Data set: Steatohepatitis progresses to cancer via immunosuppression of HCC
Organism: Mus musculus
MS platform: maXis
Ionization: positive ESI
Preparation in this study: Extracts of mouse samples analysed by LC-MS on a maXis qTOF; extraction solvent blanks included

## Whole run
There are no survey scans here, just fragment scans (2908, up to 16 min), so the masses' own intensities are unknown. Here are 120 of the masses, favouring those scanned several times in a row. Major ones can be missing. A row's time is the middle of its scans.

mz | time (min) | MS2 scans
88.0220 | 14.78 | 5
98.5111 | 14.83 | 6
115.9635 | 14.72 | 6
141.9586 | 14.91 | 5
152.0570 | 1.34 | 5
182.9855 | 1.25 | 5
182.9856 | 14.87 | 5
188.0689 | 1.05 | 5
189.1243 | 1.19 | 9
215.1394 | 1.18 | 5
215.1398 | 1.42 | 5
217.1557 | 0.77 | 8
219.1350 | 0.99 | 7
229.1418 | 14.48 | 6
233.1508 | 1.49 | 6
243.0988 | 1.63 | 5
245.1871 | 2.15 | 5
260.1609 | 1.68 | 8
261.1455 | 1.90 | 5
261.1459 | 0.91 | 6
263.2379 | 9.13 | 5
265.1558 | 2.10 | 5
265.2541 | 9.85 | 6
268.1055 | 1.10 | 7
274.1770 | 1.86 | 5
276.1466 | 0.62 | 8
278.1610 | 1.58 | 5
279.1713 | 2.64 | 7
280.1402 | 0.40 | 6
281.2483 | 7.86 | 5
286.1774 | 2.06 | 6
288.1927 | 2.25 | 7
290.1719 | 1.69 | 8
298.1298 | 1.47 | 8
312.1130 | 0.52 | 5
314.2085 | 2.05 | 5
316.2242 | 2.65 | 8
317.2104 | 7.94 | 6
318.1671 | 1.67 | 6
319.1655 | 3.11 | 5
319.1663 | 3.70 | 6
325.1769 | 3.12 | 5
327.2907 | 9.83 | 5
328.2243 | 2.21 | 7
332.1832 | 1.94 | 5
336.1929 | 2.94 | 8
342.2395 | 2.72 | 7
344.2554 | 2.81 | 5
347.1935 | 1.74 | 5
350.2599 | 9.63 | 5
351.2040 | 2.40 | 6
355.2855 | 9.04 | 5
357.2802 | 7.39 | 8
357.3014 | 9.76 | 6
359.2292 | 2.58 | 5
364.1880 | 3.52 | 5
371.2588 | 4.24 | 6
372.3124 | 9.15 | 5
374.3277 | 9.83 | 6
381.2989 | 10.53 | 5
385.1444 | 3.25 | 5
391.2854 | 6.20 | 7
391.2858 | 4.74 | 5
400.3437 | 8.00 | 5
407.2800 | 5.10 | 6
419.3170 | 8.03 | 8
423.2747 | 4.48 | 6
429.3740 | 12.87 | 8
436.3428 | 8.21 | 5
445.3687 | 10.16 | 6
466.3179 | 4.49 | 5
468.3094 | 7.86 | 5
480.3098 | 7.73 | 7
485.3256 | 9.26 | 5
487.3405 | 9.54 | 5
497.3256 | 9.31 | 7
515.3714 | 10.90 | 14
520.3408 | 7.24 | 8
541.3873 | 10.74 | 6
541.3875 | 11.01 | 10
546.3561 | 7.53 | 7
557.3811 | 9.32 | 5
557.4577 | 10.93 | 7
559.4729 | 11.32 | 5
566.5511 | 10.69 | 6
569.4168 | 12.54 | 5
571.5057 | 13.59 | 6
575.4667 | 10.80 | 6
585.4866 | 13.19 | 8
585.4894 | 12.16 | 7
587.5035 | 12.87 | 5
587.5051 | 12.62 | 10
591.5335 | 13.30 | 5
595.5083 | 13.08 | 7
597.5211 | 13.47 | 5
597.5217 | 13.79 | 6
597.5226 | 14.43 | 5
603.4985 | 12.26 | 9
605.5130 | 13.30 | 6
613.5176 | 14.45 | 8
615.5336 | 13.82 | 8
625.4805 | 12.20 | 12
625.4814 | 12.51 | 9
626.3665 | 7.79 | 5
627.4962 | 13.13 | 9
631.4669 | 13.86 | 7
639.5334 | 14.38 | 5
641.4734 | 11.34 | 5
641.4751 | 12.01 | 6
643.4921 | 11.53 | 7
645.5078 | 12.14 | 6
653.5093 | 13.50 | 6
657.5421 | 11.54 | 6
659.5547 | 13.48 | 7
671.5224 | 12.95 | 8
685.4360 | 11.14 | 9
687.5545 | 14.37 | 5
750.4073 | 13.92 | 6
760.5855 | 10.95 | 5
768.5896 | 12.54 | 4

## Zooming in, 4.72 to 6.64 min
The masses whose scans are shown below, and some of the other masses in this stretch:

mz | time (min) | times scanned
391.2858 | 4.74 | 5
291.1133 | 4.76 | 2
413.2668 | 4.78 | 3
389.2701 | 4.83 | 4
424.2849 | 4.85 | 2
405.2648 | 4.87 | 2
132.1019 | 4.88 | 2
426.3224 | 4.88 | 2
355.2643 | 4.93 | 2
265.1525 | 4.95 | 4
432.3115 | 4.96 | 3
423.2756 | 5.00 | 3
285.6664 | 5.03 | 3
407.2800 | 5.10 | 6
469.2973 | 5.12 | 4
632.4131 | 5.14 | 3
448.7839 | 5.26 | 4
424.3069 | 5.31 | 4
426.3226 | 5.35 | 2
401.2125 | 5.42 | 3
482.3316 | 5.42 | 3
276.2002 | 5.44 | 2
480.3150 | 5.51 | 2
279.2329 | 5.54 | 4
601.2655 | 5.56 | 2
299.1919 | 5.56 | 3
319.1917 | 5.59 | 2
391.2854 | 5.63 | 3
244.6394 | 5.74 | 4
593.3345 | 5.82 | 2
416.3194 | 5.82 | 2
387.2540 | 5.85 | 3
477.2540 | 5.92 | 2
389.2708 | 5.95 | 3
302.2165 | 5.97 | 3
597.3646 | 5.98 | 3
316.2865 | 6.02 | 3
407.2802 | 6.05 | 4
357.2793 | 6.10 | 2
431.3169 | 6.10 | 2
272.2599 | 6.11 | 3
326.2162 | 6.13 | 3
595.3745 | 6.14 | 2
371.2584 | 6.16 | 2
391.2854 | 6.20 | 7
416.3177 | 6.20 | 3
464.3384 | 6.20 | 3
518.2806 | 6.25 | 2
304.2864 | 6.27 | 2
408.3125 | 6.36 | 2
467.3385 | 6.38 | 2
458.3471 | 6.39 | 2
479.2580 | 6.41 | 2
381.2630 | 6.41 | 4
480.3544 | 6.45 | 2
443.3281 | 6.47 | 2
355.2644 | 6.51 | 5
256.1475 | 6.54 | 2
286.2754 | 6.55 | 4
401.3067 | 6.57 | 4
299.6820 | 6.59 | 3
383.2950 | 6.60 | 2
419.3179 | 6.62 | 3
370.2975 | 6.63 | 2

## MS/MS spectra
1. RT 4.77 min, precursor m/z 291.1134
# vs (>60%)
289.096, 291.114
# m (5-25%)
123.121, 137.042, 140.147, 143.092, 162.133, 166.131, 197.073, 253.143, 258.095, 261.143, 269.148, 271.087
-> Ion formula probably C18H15N2O2+. A better scan would help confirm this.

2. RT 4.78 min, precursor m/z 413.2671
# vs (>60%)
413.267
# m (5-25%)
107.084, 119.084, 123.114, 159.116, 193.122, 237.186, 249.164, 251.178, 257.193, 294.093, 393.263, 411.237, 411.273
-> Ion formula probably C24H38NaO4+.

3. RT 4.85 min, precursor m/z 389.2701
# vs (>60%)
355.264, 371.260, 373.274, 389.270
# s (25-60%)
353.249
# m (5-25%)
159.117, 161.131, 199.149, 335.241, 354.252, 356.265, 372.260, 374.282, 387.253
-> Composition C24H37O4+; not identified further. May be an in-source fragment.

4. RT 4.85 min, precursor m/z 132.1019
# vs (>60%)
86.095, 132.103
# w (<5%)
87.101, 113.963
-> Composition C6H14NO2+; not identified further.

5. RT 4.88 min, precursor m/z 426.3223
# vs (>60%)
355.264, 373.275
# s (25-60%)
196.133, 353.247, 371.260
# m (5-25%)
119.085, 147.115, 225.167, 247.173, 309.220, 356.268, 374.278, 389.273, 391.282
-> Composition C24H44NO5+; not identified further. Class: Steroids and steroid derivatives.
Peaks: 391.282: C24H39O4+ | 373.275: C24H37O3+ | 355.264: C24H35O2+ | 309.220: C22H29O+ | 196.133: C11H18NO2+ | 119.085: C9H11+

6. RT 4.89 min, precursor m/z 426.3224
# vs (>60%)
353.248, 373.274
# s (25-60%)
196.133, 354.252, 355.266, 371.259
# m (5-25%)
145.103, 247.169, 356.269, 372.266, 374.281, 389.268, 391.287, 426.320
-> Composition C24H44NO5+; not identified further.

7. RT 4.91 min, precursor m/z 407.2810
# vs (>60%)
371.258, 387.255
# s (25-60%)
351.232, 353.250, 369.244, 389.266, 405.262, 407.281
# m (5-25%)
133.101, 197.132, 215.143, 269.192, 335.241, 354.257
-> Likely formula C24H38O5 ([M+H]+, ion C24H39O5+). Class: Steroids and steroid derivatives.
Peaks: 407.281: C24H39O5+ precursor | 389.266: C24H37O4+ | 371.258: C24H35O3+ | 354.257: C24H34O2+• | 353.250: C24H33O2+ | 215.143: C15H19O+ | 197.132: C15H17+ | 133.101: C10H13+

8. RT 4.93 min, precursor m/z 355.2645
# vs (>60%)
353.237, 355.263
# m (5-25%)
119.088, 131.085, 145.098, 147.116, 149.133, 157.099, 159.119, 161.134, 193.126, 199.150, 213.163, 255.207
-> Ion formula probably C24H35O2+. May be an in-source fragment.

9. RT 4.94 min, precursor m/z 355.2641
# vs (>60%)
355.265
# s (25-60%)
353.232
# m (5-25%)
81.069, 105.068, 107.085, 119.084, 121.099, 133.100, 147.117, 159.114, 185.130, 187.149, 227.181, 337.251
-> Composition C24H35O2+; not identified further. May be an in-source fragment.

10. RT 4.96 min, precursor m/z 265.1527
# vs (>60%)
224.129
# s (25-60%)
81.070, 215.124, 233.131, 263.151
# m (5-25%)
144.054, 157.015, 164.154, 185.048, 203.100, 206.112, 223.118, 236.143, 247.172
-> By mass alone: 81.070 C6H9+.

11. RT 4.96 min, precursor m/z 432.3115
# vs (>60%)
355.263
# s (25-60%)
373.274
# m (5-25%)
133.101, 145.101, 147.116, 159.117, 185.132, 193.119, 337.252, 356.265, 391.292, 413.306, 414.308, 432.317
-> Likely formula C26H38O4 ([M+NH4]+, ion C26H42NO4+). Class: Steroids and steroid derivatives.
Peaks: 373.274: C24H37O3+ | 355.263: C24H35O2+ | 337.252: C24H33O+ | 185.132: C14H17+ | 159.117: C12H15+ | 147.116: C11H15+ | 145.101: C11H13+ | 133.101: C10H13+
Ranked candidates for C26H38O4 [M+NH4]+: 0.09 CC(=O)OC1CCC2(C)C(=CCC3C2CCC2(C)C3CCC2C2(C)CCC(=O)O2)C1 | 0.05 CCOC(=CC=O)C1CCC2C3CC=C4CC(OC(C)=O)CCC4(C)C3CCC12C | 0.03 CC(=O)OC1CCC2(C)C(=CCC3C2CCC2(C)C(C(C)C=CC(=O)O)CCC32)C1 (in silico) | 0.83 not listed

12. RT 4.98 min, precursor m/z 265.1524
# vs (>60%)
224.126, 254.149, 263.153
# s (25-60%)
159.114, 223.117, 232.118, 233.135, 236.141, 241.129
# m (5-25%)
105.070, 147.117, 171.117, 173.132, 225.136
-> No confident match or formula.

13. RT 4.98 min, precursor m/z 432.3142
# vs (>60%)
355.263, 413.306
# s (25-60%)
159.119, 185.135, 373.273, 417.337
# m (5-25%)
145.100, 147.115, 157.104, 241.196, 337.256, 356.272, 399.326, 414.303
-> Ion formula probably C26H42NO4+.

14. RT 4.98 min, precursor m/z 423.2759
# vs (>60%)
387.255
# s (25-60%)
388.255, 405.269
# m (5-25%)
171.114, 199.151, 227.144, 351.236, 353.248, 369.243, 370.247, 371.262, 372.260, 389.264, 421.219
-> Composition C24H39O6+; not identified further. A better scan would help confirm this.

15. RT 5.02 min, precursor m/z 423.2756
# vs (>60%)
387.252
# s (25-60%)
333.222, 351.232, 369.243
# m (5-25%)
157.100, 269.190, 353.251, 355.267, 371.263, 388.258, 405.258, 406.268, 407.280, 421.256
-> Likely formula C24H38O6 ([M+H]+, ion C24H39O6+). Class: Steroids and steroid derivatives.
Peaks: 387.252: C24H35O4+ | 369.243: C24H33O3+ | 351.232: C24H31O2+ | 333.222: C24H29O+ | 157.100: C12H13+
Ranked candidates for C24H38O6 [M+H]+: 0.14 CC(CCC(=O)O)C1CCC2C3C(O)CC4CC(O)CCC4(C)C3C(=O)C(O)C12C | 0.10 CC(CCC(=O)O)C1CCC2C3C(O)C(=O)C4CC(O)CCC4(C)C3CC(O)C12C | 0.76 not listed

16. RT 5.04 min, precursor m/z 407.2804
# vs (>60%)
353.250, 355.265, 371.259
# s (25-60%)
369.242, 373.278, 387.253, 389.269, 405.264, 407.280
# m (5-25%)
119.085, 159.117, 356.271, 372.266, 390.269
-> Likely formula C24H38O5 ([M+H]+, ion C24H39O5+).

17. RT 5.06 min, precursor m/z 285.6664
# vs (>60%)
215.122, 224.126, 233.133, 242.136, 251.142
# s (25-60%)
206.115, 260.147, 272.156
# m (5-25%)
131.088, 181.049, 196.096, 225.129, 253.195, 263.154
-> Unassigned.

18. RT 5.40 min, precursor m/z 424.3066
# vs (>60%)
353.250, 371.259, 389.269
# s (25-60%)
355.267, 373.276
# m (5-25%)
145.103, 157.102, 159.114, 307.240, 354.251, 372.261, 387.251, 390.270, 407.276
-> Composition C24H42NO5+; not identified further. Class: Steroids and steroid derivatives.
Peaks: 389.269: C24H37O4+ | 371.259: C24H35O3+ | 353.250: C24H33O2+ | 307.240: C23H31+
Ranked candidates for C24H38O5 [M+NH4]+: 0.26 3-alpha-7-beta-12-keto, CC(CCC(=O)O)C1CCC2C3C(O)CC4CC(O)CCC4(C)C3CC(=O)C12C | 0.17 7-Ketodeoxycholic acid, CC(CCC(=O)O)C1CCC2C3C(=O)CC4CC(O)CCC4(C)C3CC(O)C12C | 0.06 CC(CCC(=O)O)C1CCC2C3OC(=O)CC4CC(O)CCC4(C)C3CCC12C | 0.04 CC(CCC(=O)O)C1CCC2C3CCC4CC(O)CCC4(C)C3CC(=O)OC12C | 0.47 not listed

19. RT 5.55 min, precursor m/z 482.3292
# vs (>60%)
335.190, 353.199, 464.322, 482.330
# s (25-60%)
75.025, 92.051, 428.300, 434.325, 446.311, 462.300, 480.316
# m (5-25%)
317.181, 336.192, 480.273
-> Likely formula C27H47NO4S ([M+H]+, ion C27H48NO4S+). Class: Steroids and steroid derivatives.
Peaks: 482.330: C27H48NO4S+ precursor | 464.322: C27H46NO3S+ | 446.311: C27H44NO2S+ | 434.325: C26H44NO4+ | 428.300: C27H42NOS+ | 353.199: C19H31NO3S+• | 335.190: C19H29NO2S+• | 75.025: C3H7S+
Ranked candidates for C27H47NO4S [M+H]+: 0.26 CSCCNC(=O)CCC(C)C1CCC2C3C(O)C(O)C4CC(O)CCC4(C)C3CCC12C | 0.11 CSCCNC(=O)CCC(C)C1CCC2C3C(O)CC4CC(O)CCC4(C)C3CC(O)C12C | 0.07 CSCCNC1CCC2(C)C(C1)CC(O)C1C2CC(O)C2(C)C(C(C)CCC(=O)O)CCC12 | 0.56 not listed

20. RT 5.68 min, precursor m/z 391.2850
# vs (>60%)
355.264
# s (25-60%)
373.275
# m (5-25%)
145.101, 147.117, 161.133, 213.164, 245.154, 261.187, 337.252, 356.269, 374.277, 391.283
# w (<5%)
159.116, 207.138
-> C24H40O5, seen as [M+H-H2O]+. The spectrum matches cholic acid, CC(CCC(=O)O)C1CCC2C3C(O)CC4CC(O)CCC4(C)C3CC(O)C12C (MSI level 2). The spectrum does not separate it from CC(CCC(=O)O)C1CCC2(O)C3C(O)CC4CC(O)CCC4(C)C3CCC12C.
Peaks: 391.283: C24H39O4+ precursor | 373.275: C24H37O3+ | 355.264: C24H35O2+ | 337.252: C24H33O+ | 261.187: C17H25O2+ | 245.154: C16H21O2+ | 213.164: C16H21+ | 207.138: C13H19O2+ | 161.133: C12H17+ | 147.117: C11H15+ | 145.101: C11H13+

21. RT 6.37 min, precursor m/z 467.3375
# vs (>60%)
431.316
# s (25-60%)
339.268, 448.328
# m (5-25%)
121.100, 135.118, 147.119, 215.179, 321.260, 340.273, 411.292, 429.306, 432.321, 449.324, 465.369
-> Likely formula C27H46O6 ([M+H]+, ion C27H47O6+). Class: Steroids and steroid derivatives.
Peaks: 449.324: C27H45O5+ | 431.316: C27H43O4+ | 339.268: C24H35O+ | 215.179: C16H23+ | 135.118: C10H15+ | 121.100: C9H13+
Ranked candidates for C27H46O6 [M+H]+: 0.05 CC(CCC(=O)OCC(O)CO)C1CCC2C3C(O)CC4CC(O)CCC4(C)C3CCC12C (in silico) | 0.03 CC(CCC(=O)OCC(O)CO)C1CCC2C3CC(O)C4CC(O)CCC4(C)C3CCC12C (in silico) | 0.03 CC(CCC(=O)OC(CO)CO)C1CCC2C3CCC4CC(O)CCC4(C)C3CC(O)C12C (in silico) | 0.89 not listed

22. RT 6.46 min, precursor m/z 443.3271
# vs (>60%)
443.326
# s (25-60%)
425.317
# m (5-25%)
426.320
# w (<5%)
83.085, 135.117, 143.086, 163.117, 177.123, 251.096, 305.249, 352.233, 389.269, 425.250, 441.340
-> Ion formula probably C27H43N2O3+.
Peaks: 443.326: C27H43N2O3+ precursor | 425.317: C27H41N2O2+ | 305.249: C20H33O2+ | 177.123: C7H17N2O3+ | 143.086: C11H11+ | 135.117: C10H15+ | 83.085: C6H11+

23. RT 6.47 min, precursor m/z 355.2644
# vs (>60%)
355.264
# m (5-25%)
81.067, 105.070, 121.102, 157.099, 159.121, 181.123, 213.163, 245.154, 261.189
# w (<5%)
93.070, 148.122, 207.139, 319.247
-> Composition C24H35O2+; not identified further.

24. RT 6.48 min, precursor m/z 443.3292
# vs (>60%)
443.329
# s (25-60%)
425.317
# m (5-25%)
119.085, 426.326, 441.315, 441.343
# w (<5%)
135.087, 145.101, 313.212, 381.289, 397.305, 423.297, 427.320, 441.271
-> Ion formula probably C27H43N2O3+. A better scan would help confirm this.
Peaks: 443.329: C27H43N2O3+ precursor | 426.326: C27H42N2O2+• | 425.317: C27H41N2O2+ | 381.289: C25H37N2O+ | 145.101: C11H13+ | 119.085: C9H11+

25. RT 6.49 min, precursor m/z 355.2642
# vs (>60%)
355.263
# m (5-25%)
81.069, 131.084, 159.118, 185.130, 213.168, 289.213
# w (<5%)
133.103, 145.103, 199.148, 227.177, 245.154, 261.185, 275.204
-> Composition C24H35O2+; not identified further. A better scan would help confirm this.

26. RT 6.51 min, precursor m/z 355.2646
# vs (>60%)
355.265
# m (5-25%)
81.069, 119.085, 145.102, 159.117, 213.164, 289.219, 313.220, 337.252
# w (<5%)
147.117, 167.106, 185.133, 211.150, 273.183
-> Composition C24H35O2+; not identified further.
Peaks: 355.265: C24H35O2+ precursor | 337.252: C24H33O+ | 273.183: C18H25O2+ | 213.164: C16H21+ | 211.150: C16H19+ | 185.133: C14H17+ | 167.106: C10H15O2+ | 159.117: C12H15+ | 147.117: C11H15+ | 145.102: C11H13+ | 119.085: C9H11+

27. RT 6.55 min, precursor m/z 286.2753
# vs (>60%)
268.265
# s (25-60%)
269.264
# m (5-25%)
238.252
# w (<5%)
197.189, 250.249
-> Likely formula C17H35NO2 ([M+H]+, ion C17H36NO2+). A better scan would help confirm this.
Peaks: 268.265: C17H34NO+ | 238.252: C16H32N+

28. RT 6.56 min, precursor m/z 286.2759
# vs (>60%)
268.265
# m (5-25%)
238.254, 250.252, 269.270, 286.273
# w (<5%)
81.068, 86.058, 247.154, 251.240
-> Composition C17H36NO2+; not identified further. A better scan would help confirm this.
Peaks: 286.273: C17H36NO2+ precursor | 268.265: C17H34NO+ | 250.252: C17H32N+ | 238.254: C16H32N+

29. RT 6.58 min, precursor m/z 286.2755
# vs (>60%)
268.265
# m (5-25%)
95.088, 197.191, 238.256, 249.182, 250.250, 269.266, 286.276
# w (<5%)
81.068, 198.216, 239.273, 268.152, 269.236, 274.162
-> Likely formula C17H35NO2 ([M+H]+, ion C17H36NO2+). A better scan would help confirm this.
Peaks: 286.276: C17H36NO2+ precursor | 268.265: C17H34NO+ | 197.191: C13H25O+

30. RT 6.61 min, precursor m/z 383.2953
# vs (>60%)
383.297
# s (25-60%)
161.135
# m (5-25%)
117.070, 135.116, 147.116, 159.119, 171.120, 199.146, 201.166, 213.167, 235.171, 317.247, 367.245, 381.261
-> By mass alone: 147.116 C11H15+, 135.116 C10H15+, 117.070 C9H9+.

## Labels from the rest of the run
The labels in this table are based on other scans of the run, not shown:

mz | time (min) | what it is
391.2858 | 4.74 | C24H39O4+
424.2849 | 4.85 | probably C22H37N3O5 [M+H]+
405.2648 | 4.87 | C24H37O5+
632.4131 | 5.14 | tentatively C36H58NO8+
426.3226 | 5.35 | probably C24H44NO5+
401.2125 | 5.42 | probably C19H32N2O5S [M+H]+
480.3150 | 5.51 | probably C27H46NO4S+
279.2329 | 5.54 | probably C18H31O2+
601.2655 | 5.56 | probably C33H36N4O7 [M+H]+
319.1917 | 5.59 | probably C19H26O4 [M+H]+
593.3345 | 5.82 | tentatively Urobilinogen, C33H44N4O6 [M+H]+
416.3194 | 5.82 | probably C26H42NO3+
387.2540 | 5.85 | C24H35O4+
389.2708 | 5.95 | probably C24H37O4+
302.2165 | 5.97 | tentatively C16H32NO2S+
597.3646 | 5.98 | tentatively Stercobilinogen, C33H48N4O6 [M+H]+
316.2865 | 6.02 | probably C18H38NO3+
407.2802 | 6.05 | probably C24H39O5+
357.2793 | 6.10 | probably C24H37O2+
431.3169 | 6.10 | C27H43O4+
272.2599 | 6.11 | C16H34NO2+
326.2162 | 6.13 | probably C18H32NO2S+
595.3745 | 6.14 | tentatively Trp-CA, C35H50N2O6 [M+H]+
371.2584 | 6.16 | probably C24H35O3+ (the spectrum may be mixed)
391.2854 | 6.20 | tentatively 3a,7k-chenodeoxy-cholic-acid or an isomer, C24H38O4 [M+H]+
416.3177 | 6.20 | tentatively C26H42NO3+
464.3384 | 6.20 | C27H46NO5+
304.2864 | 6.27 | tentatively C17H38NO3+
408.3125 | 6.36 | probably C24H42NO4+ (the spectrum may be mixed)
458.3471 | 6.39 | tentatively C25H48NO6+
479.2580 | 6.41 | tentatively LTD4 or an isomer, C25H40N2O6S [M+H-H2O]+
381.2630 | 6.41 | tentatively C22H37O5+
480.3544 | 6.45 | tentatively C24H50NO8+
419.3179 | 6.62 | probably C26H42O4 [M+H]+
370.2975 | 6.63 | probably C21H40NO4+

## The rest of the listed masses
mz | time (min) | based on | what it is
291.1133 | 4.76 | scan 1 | tentatively C18H15N2O2+
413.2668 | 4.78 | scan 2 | tentatively C24H38NaO4+
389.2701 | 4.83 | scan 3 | probably C24H37O4+
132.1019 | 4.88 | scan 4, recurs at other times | probably C6H14NO2+ (perhaps background, or a peak's tail)
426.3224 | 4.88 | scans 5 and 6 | C24H44NO5+
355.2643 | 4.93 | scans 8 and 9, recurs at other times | tentatively C24H35O2+ (perhaps background, or a peak's tail)
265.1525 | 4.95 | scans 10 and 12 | no label
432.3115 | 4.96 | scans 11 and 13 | probably C26H38O4 [M+NH4]+
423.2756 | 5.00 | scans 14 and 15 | probably C24H38O6 [M+H]+
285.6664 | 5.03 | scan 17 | no label
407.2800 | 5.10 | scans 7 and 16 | probably C24H38O5 [M+H]+
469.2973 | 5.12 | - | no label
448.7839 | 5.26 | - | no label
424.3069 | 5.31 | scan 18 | C24H42NO5+
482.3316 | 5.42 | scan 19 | probably C27H47NO4S [M+H]+
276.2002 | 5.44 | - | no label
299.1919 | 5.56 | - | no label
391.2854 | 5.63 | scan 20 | putatively cholic acid or an isomer, C24H40O5 [M+H-H2O]+
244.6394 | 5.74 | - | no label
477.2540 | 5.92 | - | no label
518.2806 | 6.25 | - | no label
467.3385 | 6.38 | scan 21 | probably C27H46O6 [M+H]+
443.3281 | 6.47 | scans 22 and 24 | tentatively C27H43N2O3+
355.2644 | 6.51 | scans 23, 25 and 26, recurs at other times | probably C24H35O2+ (perhaps background, or a peak's tail)
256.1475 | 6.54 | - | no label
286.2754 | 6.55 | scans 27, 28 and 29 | probably C17H35NO2 [M+H]+
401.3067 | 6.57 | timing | probably [M+H-H2O]+ of the molecule that gives 419.3179 (C26H42O4)
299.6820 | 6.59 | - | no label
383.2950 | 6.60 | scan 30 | no label

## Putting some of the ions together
- At 6.62 min, 2 masses probably come from one molecule, C26H42O4: 419.3179 [M+H]+ and 401.3067 [M+H-H2O]+.